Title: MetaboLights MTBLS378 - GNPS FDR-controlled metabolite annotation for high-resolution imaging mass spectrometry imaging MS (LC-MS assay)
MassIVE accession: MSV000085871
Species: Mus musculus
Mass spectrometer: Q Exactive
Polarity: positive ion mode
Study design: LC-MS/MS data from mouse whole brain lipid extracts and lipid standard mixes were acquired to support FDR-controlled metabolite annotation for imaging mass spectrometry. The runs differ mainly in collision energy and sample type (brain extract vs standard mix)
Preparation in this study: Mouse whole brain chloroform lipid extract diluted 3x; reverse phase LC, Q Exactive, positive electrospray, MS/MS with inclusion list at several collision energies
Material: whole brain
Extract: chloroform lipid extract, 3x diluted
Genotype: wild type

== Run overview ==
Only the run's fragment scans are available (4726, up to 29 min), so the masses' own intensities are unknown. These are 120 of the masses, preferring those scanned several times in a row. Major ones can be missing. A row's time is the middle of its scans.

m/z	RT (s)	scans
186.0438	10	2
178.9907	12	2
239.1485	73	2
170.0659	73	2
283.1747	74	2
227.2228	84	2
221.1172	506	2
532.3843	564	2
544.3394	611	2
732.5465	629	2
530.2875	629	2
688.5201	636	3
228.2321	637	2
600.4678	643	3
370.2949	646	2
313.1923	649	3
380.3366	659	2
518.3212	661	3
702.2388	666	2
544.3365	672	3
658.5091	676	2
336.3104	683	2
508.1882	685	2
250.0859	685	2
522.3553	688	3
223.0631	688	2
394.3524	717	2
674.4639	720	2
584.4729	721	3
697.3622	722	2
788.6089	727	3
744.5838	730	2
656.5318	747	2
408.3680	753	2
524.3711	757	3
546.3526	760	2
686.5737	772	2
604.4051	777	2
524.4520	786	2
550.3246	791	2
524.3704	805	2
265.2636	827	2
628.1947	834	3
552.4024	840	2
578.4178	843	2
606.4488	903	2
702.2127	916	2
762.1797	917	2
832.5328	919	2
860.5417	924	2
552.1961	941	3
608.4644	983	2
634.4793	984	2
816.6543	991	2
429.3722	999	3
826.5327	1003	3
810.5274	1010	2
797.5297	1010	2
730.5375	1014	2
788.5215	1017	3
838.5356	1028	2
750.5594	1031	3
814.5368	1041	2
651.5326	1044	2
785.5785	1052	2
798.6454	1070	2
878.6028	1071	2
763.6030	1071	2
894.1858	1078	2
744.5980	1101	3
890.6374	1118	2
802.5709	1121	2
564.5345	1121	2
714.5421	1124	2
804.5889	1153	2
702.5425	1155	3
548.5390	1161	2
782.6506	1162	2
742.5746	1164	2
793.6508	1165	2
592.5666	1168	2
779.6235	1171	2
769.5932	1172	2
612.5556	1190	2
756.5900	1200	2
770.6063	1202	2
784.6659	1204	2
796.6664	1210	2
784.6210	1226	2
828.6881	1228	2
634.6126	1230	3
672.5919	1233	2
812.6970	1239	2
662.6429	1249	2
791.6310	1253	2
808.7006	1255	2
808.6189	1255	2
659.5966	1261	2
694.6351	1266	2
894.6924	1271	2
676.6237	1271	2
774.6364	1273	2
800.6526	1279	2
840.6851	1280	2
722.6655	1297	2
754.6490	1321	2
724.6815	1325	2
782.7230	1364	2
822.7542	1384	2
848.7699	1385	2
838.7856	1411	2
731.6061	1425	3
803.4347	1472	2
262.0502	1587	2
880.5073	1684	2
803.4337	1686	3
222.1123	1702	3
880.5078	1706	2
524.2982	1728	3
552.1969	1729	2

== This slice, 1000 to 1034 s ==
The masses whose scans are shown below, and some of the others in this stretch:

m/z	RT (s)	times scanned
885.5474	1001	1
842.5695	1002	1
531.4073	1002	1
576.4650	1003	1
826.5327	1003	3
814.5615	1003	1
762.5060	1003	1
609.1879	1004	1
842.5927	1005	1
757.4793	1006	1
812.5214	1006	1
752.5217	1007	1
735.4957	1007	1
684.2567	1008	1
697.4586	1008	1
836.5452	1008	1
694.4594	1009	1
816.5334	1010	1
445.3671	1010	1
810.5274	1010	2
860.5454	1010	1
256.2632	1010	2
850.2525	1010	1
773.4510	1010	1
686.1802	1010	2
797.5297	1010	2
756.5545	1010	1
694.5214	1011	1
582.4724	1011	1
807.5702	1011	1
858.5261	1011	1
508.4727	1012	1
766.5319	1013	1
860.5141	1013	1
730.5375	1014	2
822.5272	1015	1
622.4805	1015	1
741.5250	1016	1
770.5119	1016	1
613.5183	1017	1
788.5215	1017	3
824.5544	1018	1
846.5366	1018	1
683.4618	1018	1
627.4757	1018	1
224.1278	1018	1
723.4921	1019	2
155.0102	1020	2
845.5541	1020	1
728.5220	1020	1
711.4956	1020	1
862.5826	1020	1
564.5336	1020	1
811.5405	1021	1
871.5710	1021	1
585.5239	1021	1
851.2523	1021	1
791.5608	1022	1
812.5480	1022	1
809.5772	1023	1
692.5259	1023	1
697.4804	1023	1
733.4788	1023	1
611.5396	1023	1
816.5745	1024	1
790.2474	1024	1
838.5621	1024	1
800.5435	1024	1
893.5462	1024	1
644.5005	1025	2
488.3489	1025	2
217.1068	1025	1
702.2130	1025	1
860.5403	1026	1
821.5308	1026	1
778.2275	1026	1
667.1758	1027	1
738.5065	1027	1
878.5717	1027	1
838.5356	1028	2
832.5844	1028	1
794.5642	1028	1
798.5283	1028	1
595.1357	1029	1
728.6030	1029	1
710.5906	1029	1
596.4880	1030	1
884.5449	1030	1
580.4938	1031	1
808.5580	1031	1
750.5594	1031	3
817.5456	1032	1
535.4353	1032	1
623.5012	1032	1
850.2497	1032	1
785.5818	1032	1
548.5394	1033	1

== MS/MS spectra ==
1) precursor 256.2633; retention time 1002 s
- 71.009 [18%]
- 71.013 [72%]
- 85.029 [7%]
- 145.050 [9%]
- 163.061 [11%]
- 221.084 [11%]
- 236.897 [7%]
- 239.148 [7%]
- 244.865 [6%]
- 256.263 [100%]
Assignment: No annotation.

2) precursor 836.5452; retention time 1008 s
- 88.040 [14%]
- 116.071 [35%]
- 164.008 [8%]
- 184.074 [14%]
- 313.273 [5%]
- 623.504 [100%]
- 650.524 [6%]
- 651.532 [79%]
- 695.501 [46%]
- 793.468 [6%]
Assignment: phosphatidylserine; PS 40:6; C46H78NO10P; [M+H]+.
Assigned peaks: 88.040 C3H6NO2+ | 116.071 C5H10NO2+ | 313.273 C19H37O3+ | 695.501 C40H72O7P+

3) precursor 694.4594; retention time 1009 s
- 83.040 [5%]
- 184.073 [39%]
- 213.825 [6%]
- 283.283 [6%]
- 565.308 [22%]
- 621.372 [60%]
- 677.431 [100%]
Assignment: Neutral losses: NH3 to 677.431. Ranked ion formulas (unconfirmed): C42H65NO5P+ 0.17.

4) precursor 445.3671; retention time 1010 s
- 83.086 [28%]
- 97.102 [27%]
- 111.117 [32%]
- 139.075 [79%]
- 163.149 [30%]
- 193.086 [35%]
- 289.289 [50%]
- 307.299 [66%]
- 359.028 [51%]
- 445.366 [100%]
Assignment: The ion is C29H49O3+.
Assigned peaks: 83.086 C6H11+ | 97.102 C7H13+ | 111.117 C8H15+ | 139.075 C8H11O2+ | 163.149 C12H19+ | 193.086 C11H13O3+ | 289.289 C21H37+ | 307.299 C21H39O+ | 445.366 precursor
Candidates for C29H48O3 [M+H]+, with the chance of each: CC(=CCC1=C(C)C(=O)C2(C)OC2(C)C1=O)CCCC(C)CCCC(C)CCCC(C)C: 0.07 | Cc1c(C)c2c(c(C=O)c1O)CCC(C)(CCCC(C)CCCC(C)CCCC(C)C)O2: 0.04 | something else: 0.89

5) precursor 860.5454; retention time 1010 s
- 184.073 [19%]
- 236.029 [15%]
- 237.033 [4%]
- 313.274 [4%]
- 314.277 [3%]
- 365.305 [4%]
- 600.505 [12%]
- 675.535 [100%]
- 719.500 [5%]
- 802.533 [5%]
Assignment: phosphatidylserine; PS 42:8; C48H78NO10P; [M+H]+.
Assigned peaks: 313.274 C19H37O3+ | 719.500 C42H72O7P+

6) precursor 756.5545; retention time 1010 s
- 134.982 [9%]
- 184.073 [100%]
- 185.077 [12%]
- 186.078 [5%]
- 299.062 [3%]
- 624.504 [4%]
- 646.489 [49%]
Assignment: Lipid: PC 34:3 (C42H78NO8P, [M+H]+).

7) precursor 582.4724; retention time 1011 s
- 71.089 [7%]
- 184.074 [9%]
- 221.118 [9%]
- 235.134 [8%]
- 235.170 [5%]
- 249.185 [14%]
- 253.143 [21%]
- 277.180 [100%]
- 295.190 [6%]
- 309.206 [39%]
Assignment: C34H64NO6+; most likely C34H60O6 as [M+NH4]+. No structure assigned.
Assigned peaks: 221.118 C13H17O3+ | 235.134 C14H19O3+ | 235.170 C15H23O2+ | 249.185 C16H25O2+ | 253.143 C14H21O4+ | 277.180 C17H25O3+ | 295.190 C17H27O4+ | 309.206 C18H29O4+

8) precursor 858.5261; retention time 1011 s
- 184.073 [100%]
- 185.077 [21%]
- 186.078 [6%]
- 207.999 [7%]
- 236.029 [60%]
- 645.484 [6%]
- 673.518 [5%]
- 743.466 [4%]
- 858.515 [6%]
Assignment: Ion formula probably C46H78NNaO10P+. This ion alone may not settle the call.
Assigned peaks: 207.999 C3H8NNaO6P+ | 236.029 C5H12NNaO6P+ | 858.515 precursor

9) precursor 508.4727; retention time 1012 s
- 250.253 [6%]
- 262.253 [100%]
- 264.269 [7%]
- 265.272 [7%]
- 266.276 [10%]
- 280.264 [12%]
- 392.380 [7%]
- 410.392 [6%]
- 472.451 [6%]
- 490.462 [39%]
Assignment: Tentatively the lipid Cer 32:2;O2 (C32H61NO3, [M+H]+).
Assigned peaks: 250.253 C17H32N+ | 262.253 C18H32N+ | 264.269 C18H34N+ | 280.264 C18H34NO+ | 472.451 C32H58NO+ (loss of 2 H2O) | 490.462 C32H60NO2+ (loss of H2O)

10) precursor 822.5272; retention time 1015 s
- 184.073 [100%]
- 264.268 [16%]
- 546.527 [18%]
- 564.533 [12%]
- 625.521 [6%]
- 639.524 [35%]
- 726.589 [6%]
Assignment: C45H77NO10P+; most likely C45H76NO10P as [M+H]+. No structure assigned.
Assigned peaks: 264.268 C18H34N+ | 546.527 C36H68NO2+ | 564.533 C36H70NO3+ | 625.521 C41H69O4+

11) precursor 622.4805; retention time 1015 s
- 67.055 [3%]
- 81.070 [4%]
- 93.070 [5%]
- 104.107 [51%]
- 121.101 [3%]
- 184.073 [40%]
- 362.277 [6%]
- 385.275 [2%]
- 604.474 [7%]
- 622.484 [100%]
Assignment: Likely the lipid PC O-25:0 (C33H68NO7P, [M+H]+).
Assigned peaks: 67.055 C5H7+ | 81.070 C6H9+ | 93.070 C7H9+ | 104.107 C5H14NO+ | 121.101 C9H13+ | 622.484 precursor

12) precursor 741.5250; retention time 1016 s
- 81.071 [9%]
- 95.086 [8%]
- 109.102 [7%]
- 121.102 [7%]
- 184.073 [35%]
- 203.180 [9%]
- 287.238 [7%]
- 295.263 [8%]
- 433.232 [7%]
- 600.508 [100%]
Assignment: Neutral losses: C2H8NO4P to 600.508. Small ions: 121.102 C9H13+, 109.102 C8H13+, 95.086 C7H11+, 81.071 C6H9+.

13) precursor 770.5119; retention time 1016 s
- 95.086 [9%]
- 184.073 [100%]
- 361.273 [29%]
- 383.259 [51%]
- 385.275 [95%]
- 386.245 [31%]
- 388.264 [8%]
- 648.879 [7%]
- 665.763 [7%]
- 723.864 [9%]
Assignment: Tentatively the lipid PE 40:8 (C45H74NO8P, [M+H-H2O]+).
Assigned peaks: 95.086 C7H11+ | 361.273 C23H37O3+ | 383.259 C25H35O3+ | 385.275 C25H37O3+ | 386.245 C20H37NO4P+ | 388.264 C27H34NO+

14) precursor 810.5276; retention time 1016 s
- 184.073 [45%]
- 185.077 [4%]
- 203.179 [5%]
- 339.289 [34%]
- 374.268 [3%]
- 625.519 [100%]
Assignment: PS 38:5, C44H76NO10P, [M+H]+; phosphatidylserine by its class-specific fragments.
Assigned peaks: 203.179 C15H23+ | 339.289 C21H39O3+

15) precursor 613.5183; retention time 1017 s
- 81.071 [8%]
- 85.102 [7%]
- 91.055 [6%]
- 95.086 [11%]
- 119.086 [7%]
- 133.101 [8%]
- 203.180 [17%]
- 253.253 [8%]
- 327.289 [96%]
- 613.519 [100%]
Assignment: Ion formula probably C40H69O4+.
Assigned peaks: 81.071 C6H9+ | 85.102 C6H13+ | 91.055 C7H7+ | 95.086 C7H11+ | 119.086 C9H11+ | 133.101 C10H13+ | 203.180 C15H23+ | 253.253 C17H33O+ | 327.289 C20H39O3+ | 613.519 precursor

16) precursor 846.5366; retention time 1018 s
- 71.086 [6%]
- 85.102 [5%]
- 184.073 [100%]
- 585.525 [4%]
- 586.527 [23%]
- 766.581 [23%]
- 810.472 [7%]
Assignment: Neutral losses: SO3 to 766.581. Small ions: 85.102 C6H13+.

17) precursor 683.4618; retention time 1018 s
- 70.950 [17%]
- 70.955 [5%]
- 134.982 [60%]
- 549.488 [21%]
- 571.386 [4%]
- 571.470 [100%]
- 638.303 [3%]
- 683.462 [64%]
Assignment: C36H69NaO8P+; most likely C36H69O8P as [M+Na]+. No structure assigned. Likely class: Glycerophospholipids.
Assigned peaks: 134.982 CH5NaO4P+ | 571.470 C35H64NaO4+ | 683.462 precursor
Candidates for C36H69O8P [M+Na]+, with the chance of each: CCCCCCCCC=CCCCCCCCC(=O)OC(COC(=O)CCCCCCCCCCCCC)COP(=O)(O)OC: 0.12 | CCCCCCC=CCCCCCCCC(=O)OC(COC(=O)CCCCCCCCCCCCCCC)COP(=O)(O)OC: 0.09 | CCCCCCCCC=CCCCCCCCCCC(=O)OC(COC(=O)CCCCCCCCCCC)COP(=O)(O)OC: 0.08 | CCCCCCCCCC=CCCCCCCCC(=O)OC(COC(=O)CCCCCCCCCCCC)COP(=O)(O)OC: 0.07 | something else: 0.64

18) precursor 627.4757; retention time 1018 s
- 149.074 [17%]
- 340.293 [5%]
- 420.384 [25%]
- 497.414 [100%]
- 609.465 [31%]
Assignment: The ion is C36H68O6P+. This ion alone may not settle the call.
Assigned peaks: 497.414 C30H58O3P+ | 609.465 C36H66O5P+ (loss of H2O)

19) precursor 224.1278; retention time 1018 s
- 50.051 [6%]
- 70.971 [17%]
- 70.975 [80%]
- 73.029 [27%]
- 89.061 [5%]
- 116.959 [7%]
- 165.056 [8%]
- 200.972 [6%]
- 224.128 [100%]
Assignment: The ion is C12H18NO3+. This scan alone may not settle the call.

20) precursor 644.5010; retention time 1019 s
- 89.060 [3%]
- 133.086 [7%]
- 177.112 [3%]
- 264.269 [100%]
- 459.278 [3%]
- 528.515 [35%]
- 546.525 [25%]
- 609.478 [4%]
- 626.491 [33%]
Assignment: C36H71NO6P+; most likely C36H70NO6P as [M+H]+. No structure assigned. Likely class: Sphingolipids.
Assigned peaks: 264.269 C18H34N+ | 546.525 C36H68NO2+ (loss of H3PO4) | 626.491 C36H69NO5P+ (loss of H2O)

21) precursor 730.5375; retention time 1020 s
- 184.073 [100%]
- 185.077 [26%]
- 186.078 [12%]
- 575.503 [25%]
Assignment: [M+H]+ of PC 32:2, C40H76NO8P (rule-based lipid annotation).
Assigned peaks: 575.503 C37H67O4+

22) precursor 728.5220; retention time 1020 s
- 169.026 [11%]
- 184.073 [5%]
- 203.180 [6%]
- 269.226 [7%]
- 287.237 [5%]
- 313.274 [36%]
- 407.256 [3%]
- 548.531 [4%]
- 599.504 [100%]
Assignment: [M+NH4]+ of C40H71O8P; probably CCC=CCC=CCC=CCC=CCCCCCCC(=O)OC(COC(=O)CCCCCCCCCCCCCCC)COP(=O)(O)OC or a near isomer.
Assigned peaks: 169.026 C4H10O5P+ | 203.180 C15H23+ | 269.226 C20H29+ | 287.237 C20H31O+ | 313.274 C19H37O3+ | 599.504 C39H67O4+

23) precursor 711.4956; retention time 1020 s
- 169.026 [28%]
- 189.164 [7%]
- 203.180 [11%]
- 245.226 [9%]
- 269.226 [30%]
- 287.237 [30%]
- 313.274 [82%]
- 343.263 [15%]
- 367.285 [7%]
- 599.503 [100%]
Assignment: Comes out with scan 22, and together they fit one molecule, C40H71O8P, as [M+NH4]+ there and [M+H]+ here. So this ion is probably C40H72O8P+.
Assigned peaks: 169.026 C4H10O5P+ | 189.164 C14H21+ | 203.180 C15H23+ | 245.226 C18H29+ | 269.226 C20H29+ | 287.237 C20H31O+ | 313.274 C19H37O3+ | 343.263 C23H35O2+ | 367.285 C22H39O4+ | 599.503 C39H67O4+
Candidates for C40H71O8P [M+H]+, with the chance of each: CCCCCC=CCC=CCC=CCC=CCCCC(=O)OC(COC(=O)CCCCCCCCCCCCCCC)COP(=O)(O)OC (in silico): 0.12 | CCCCCC=CCC=CCC=CCC=CCCCC(=O)OC(COC(=O)CCCCCCCCCCCCCCC)COP(=O)(O)CO: 0.03 | something else: 0.85

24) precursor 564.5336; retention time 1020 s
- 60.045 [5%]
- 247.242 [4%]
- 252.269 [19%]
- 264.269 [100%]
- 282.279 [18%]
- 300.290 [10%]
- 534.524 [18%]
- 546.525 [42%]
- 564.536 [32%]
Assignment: The fragments point to ceramide: Cer 18:1;O2/18:1, C36H69NO3, [M+H]+.
Assigned peaks: 60.045 C2H6NO+ | 252.269 C17H34N+ | 264.269 C18H34N+ | 282.279 C18H36NO+ | 300.290 C18H38NO2+ | 534.524 C35H68NO2+ (loss of CH2O) | 546.525 C36H68NO2+ (loss of H2O) | 564.536 precursor

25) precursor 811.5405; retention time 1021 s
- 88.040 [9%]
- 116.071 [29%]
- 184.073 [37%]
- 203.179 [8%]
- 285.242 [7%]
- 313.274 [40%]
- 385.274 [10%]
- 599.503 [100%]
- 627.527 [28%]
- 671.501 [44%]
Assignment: Small ions: 116.071 C5H10NO2+, 88.040 C3H6NO2+.

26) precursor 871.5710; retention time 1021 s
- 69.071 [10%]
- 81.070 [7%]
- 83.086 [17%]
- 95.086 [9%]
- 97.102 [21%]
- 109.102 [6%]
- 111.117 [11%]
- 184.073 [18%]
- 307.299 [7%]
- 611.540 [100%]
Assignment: Small ions: 111.117 C8H15+, 109.102 C8H13+, 97.102 C7H13+, 95.086 C7H11+, 83.086 C6H11+, 81.070 C6H9+.

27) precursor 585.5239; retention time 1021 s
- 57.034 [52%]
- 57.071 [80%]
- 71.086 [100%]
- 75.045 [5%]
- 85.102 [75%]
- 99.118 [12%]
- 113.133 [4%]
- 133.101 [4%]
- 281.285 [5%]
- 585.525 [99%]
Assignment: Small ions: 99.118 C7H15+, 85.102 C6H13+, 75.045 C3H7O2+.

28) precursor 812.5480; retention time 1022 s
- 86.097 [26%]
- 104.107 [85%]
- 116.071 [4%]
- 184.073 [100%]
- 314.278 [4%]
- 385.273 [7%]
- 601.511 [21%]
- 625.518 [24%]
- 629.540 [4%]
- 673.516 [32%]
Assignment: Small ions: 104.107 C5H14NO+, 86.097 C5H12N+.

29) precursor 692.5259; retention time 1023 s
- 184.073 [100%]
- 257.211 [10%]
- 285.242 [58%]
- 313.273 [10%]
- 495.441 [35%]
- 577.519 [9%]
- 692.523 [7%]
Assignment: Level 3: PC 29:0 | C37H74NO8P | [M+H]+.
Assigned peaks: 257.211 C15H29O3+ | 285.242 C17H33O3+ | 313.273 C19H37O3+ | 495.441 C31H59O4+ | 692.523 precursor

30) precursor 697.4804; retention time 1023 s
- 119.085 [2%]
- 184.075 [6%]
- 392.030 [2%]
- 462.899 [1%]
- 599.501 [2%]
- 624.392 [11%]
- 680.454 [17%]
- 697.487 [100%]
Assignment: Neutral losses: NH3 to 680.454. Small ions: 119.085 C9H11+.

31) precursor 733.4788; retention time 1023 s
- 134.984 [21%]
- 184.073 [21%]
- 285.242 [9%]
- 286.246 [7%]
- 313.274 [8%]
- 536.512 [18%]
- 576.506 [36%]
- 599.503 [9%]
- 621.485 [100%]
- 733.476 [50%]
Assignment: Appears at about the same time as scan 22, and the two masses fit one molecule, C40H71O8P, as [M+NH4]+ there and [M+Na]+ here. So this ion is probably C40H71NaO8P+.

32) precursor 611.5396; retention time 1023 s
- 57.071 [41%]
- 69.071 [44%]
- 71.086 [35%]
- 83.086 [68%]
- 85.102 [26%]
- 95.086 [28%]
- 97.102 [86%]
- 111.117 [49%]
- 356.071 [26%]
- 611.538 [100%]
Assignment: Ranked ion formulas (unconfirmed): C41H71O3+ 0.70. Top candidate: [M+H]+ of C41H70O3. Under C41H71O3+: fragment formulas: 111.117 C8H15+, 97.102 C7H13+, 95.086 C7H11+, 85.102 C6H13+, 83.086 C6H11+, 71.086 C5H11+, 69.071 C5H9+, 57.071 C4H9+.

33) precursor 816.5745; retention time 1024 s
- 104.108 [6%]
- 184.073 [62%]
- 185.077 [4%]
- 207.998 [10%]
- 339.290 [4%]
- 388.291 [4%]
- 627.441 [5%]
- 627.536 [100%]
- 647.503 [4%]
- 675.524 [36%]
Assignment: Fragments are those of a phosphatidylglycerol (or its isomer BMP). Mass fits PG 38:4, C44H79O10P, as [M+NH4]+. Only the total of carbons and double bonds is known.
Assigned peaks: 627.441 C35H64O7P+ | 627.536 C41H71O4+

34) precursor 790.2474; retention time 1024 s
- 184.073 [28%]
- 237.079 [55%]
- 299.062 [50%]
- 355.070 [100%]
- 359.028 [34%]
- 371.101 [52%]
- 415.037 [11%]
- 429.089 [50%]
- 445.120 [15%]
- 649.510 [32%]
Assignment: Reads as siloxane background ion.

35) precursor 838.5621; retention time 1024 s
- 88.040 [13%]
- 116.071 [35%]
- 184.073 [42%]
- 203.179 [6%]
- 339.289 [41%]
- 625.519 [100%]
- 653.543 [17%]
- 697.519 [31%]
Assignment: Small ions: 116.071 C5H10NO2+, 88.040 C3H6NO2+.

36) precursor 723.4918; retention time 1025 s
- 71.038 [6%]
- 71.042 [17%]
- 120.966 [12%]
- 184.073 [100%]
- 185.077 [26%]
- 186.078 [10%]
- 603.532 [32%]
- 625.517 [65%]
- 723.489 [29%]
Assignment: Neutral losses: H3PO4 to 625.517. Ranked ion formulas (unconfirmed): C36H72N2O10P+ 0.31.

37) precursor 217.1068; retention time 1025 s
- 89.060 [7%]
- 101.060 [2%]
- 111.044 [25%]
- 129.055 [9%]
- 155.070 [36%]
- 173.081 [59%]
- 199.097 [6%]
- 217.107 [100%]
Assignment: [M+H]+ of C10H16O5; best candidate, uncertain: Lactone G (AA-DEG), O=C1CCCCC(=O)OCCOCCO1. This scan alone may not settle the call.
Assigned peaks: 89.060 C4H9O2+ | 101.060 C5H9O2+ | 111.044 C6H7O2+ | 129.055 C6H9O3+ (loss of C4H8O2) | 155.070 C8H11O3+ (loss of C2H6O2) | 173.081 C8H13O4+ (loss of C2H4O) | 199.097 C10H15O4+ (loss of H2O) | 217.107 precursor
Candidates for C10H16O5 [M+H]+, with the chance of each: Lactone G (AA-DEG), O=C1CCCCC(=O)OCCOCCO1: 0.58 | something else: 0.42

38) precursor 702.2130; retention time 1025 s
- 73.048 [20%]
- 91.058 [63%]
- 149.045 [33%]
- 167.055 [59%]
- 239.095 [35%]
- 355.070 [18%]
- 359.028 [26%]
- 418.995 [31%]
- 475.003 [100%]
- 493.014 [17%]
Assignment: Reads as siloxane background ion.

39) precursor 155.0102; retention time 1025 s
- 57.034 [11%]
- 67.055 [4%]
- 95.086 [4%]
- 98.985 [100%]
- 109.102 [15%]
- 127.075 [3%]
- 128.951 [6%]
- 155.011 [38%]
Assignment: The ion is C3H8O5P+.
Assigned peaks: 57.034 C3H5O+ (loss of H3PO4) | 98.985 H4O4P+ (loss of C3H4O) | 155.011 precursor

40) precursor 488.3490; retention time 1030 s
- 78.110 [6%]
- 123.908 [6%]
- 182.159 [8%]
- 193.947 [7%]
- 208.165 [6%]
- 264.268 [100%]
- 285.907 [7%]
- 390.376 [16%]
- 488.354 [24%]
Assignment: Tentatively the lipid CerP 26:1;O2 (C26H52NO6P, [M+H-H2O]+).
Assigned peaks: 264.268 C18H34N+ | 488.354 precursor

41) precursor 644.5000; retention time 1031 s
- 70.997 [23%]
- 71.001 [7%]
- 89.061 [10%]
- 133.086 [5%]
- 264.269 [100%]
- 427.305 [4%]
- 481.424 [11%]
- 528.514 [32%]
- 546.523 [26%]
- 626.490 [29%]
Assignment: C36H71NO6P+; most likely C36H70NO6P as [M+H]+. No structure assigned. Likely class: Sphingolipids.
Assigned peaks: 264.269 C18H34N+ | 546.523 C36H68NO2+ (loss of H3PO4) | 626.490 C36H69NO5P+ (loss of H2O)

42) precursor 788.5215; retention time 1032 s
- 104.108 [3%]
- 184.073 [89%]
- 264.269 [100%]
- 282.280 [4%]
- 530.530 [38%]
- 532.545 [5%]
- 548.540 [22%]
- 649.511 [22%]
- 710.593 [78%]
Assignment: Ion formula probably C45H75NO8P+.
Assigned peaks: 264.269 C18H34N+ | 530.530 C36H68NO+ | 532.545 C36H70NO+ | 548.540 C36H70NO2+

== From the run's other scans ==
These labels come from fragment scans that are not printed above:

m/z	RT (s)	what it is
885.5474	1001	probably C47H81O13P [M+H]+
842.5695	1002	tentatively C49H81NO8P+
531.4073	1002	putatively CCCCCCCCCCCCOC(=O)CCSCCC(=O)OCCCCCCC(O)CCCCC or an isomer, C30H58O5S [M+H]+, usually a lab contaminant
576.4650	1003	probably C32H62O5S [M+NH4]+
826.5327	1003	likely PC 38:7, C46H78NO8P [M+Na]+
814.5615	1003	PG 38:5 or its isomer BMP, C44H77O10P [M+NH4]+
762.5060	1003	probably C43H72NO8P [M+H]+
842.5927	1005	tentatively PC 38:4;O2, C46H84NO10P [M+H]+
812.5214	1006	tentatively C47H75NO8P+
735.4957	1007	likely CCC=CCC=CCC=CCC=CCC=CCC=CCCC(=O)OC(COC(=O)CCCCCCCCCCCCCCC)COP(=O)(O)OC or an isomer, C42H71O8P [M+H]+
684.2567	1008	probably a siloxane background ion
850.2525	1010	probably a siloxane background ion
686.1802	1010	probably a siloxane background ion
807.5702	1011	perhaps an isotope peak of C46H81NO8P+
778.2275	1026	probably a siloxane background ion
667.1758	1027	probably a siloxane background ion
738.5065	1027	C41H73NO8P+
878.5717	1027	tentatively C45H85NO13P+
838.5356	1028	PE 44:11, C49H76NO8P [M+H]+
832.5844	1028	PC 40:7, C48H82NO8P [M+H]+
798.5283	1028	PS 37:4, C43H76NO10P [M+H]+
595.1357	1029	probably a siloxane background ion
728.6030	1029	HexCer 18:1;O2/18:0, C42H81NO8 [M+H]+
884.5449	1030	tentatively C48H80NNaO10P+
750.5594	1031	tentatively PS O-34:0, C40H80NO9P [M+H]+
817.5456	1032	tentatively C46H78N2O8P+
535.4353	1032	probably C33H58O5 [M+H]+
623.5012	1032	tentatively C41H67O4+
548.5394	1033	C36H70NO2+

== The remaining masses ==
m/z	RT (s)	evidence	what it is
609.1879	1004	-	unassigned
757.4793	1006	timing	probably [M+Na]+ of the molecule that gives 735.4957 (C42H71O8P)
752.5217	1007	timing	probably [M+NH4]+ of the molecule that gives 735.4957 (C42H71O8P)
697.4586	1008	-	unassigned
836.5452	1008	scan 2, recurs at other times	PS 40:6, C46H78NO10P [M+H]+ (perhaps background, or a peak's tail)
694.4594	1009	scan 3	unassigned
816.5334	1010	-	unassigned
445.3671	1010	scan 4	C29H49O3+
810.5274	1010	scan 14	PS 38:5, C44H76NO10P [M+H]+
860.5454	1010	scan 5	PS 42:8, C48H78NO10P [M+H]+
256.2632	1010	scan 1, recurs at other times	unassigned (perhaps background, or a peak's tail)
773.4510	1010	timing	probably [M+K]+ of the molecule that gives 735.4957 (C42H71O8P)
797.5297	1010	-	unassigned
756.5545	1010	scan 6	PC 34:3, C42H78NO8P [M+H]+
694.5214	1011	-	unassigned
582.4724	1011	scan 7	probably C34H60O6 [M+NH4]+
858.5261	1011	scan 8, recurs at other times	tentatively C46H78NNaO10P+ (perhaps background, or a peak's tail)
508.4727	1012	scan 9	tentatively Cer 32:2;O2, C32H61NO3 [M+H]+
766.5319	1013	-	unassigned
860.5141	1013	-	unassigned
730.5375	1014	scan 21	PC 32:2, C40H76NO8P [M+H]+
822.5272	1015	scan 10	probably C45H76NO10P [M+H]+
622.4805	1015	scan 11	likely PC O-25:0, C33H68NO7P [M+H]+
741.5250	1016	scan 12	unassigned
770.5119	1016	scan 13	tentatively PE 40:8, C45H74NO8P [M+H-H2O]+
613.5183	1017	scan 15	tentatively C40H69O4+
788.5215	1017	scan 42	tentatively C45H75NO8P+
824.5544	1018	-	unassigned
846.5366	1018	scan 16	unassigned
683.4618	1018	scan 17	probably C36H69O8P [M+Na]+
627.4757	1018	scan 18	probably C36H68O6P+
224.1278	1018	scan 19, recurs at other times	probably C12H18NO3+ (perhaps background, or a peak's tail)
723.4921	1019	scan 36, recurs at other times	unassigned (perhaps background, or a peak's tail)
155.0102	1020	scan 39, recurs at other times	C3H8O5P+ (perhaps background, or a peak's tail)
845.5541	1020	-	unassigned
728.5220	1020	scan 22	likely CCC=CCC=CCC=CCC=CCCCCCCC(=O)OC(COC(=O)CCCCCCCCCCCCCCC)COP(=O)(O)OC or an isomer, C40H71O8P [M+NH4]+
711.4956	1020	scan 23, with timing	probably [M+H]+ of the molecule that gives 728.5220 (C40H71O8P)
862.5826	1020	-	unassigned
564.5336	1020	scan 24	Cer 18:1;O2/18:1, C36H69NO3 [M+H]+
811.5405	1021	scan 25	unassigned
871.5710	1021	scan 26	unassigned
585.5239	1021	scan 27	unassigned
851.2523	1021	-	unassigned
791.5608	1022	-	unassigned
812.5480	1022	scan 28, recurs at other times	unassigned (perhaps background, or a peak's tail)
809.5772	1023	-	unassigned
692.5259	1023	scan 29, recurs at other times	PC 29:0, C37H74NO8P [M+H]+ (perhaps background, or a peak's tail)
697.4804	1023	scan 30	unassigned
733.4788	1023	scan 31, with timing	probably [M+Na]+ of the molecule that gives 728.5220 (C40H71O8P)
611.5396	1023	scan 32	unassigned
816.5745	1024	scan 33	PG 38:4 or its isomer BMP, C44H79O10P [M+NH4]+
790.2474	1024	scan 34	probably a siloxane background ion
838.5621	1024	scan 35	unassigned
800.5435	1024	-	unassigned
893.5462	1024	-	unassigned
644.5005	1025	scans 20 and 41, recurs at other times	probably C36H70NO6P [M+H]+ (perhaps background, or a peak's tail)
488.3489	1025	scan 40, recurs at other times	tentatively CerP 26:1;O2, C26H52NO6P [M+H-H2O]+, often an added standard (perhaps background, or a peak's tail)
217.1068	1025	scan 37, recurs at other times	tentatively Lactone G (AA-DEG), C10H16O5 [M+H]+, usually a lab contaminant (perhaps background, or a peak's tail)
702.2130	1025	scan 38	probably a siloxane background ion
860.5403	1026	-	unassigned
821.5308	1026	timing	probably [M+Na]+ of the molecule that gives 816.5745 (PG 38:4 or its isomer BMP)
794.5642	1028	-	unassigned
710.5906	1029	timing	probably [M+H-H2O]+ of the molecule that gives 728.6030 (HexCer 18:1;O2/18:0)
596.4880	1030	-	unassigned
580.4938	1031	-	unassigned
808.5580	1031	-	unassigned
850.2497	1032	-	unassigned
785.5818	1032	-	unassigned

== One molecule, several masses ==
- At 1007 s, 4 masses probably come from one molecule, likely CCC=CCC=CCC=CCC=CCC=CCC=CCCC(=O)OC(COC(=O)CCCCCCCCCCCCCCC)COP(=O)(O)OC or an isomer (C42H71O8P): 735.4957 [M+H]+, 757.4793 [M+Na]+, 752.5217 [M+NH4]+ and 773.4510 [M+K]+.
- At 1020 s, 3 masses probably come from one molecule, likely CCC=CCC=CCC=CCC=CCCCCCCC(=O)OC(COC(=O)CCCCCCCCCCCCCCC)COP(=O)(O)OC or an isomer (C40H71O8P): 728.5220 [M+NH4]+, 711.4956 [M+H]+ and 733.4788 [M+Na]+.
- At 1024 s, 2 masses probably come from one molecule, PG 38:4 or its isomer BMP (C44H79O10P): 816.5745 [M+NH4]+ and 821.5308 [M+Na]+.
- At 1029 s, 2 masses probably come from one molecule, HexCer 18:1;O2/18:0 (C42H81NO8): 728.6030 [M+H]+ and 710.5906 [M+H-H2O]+.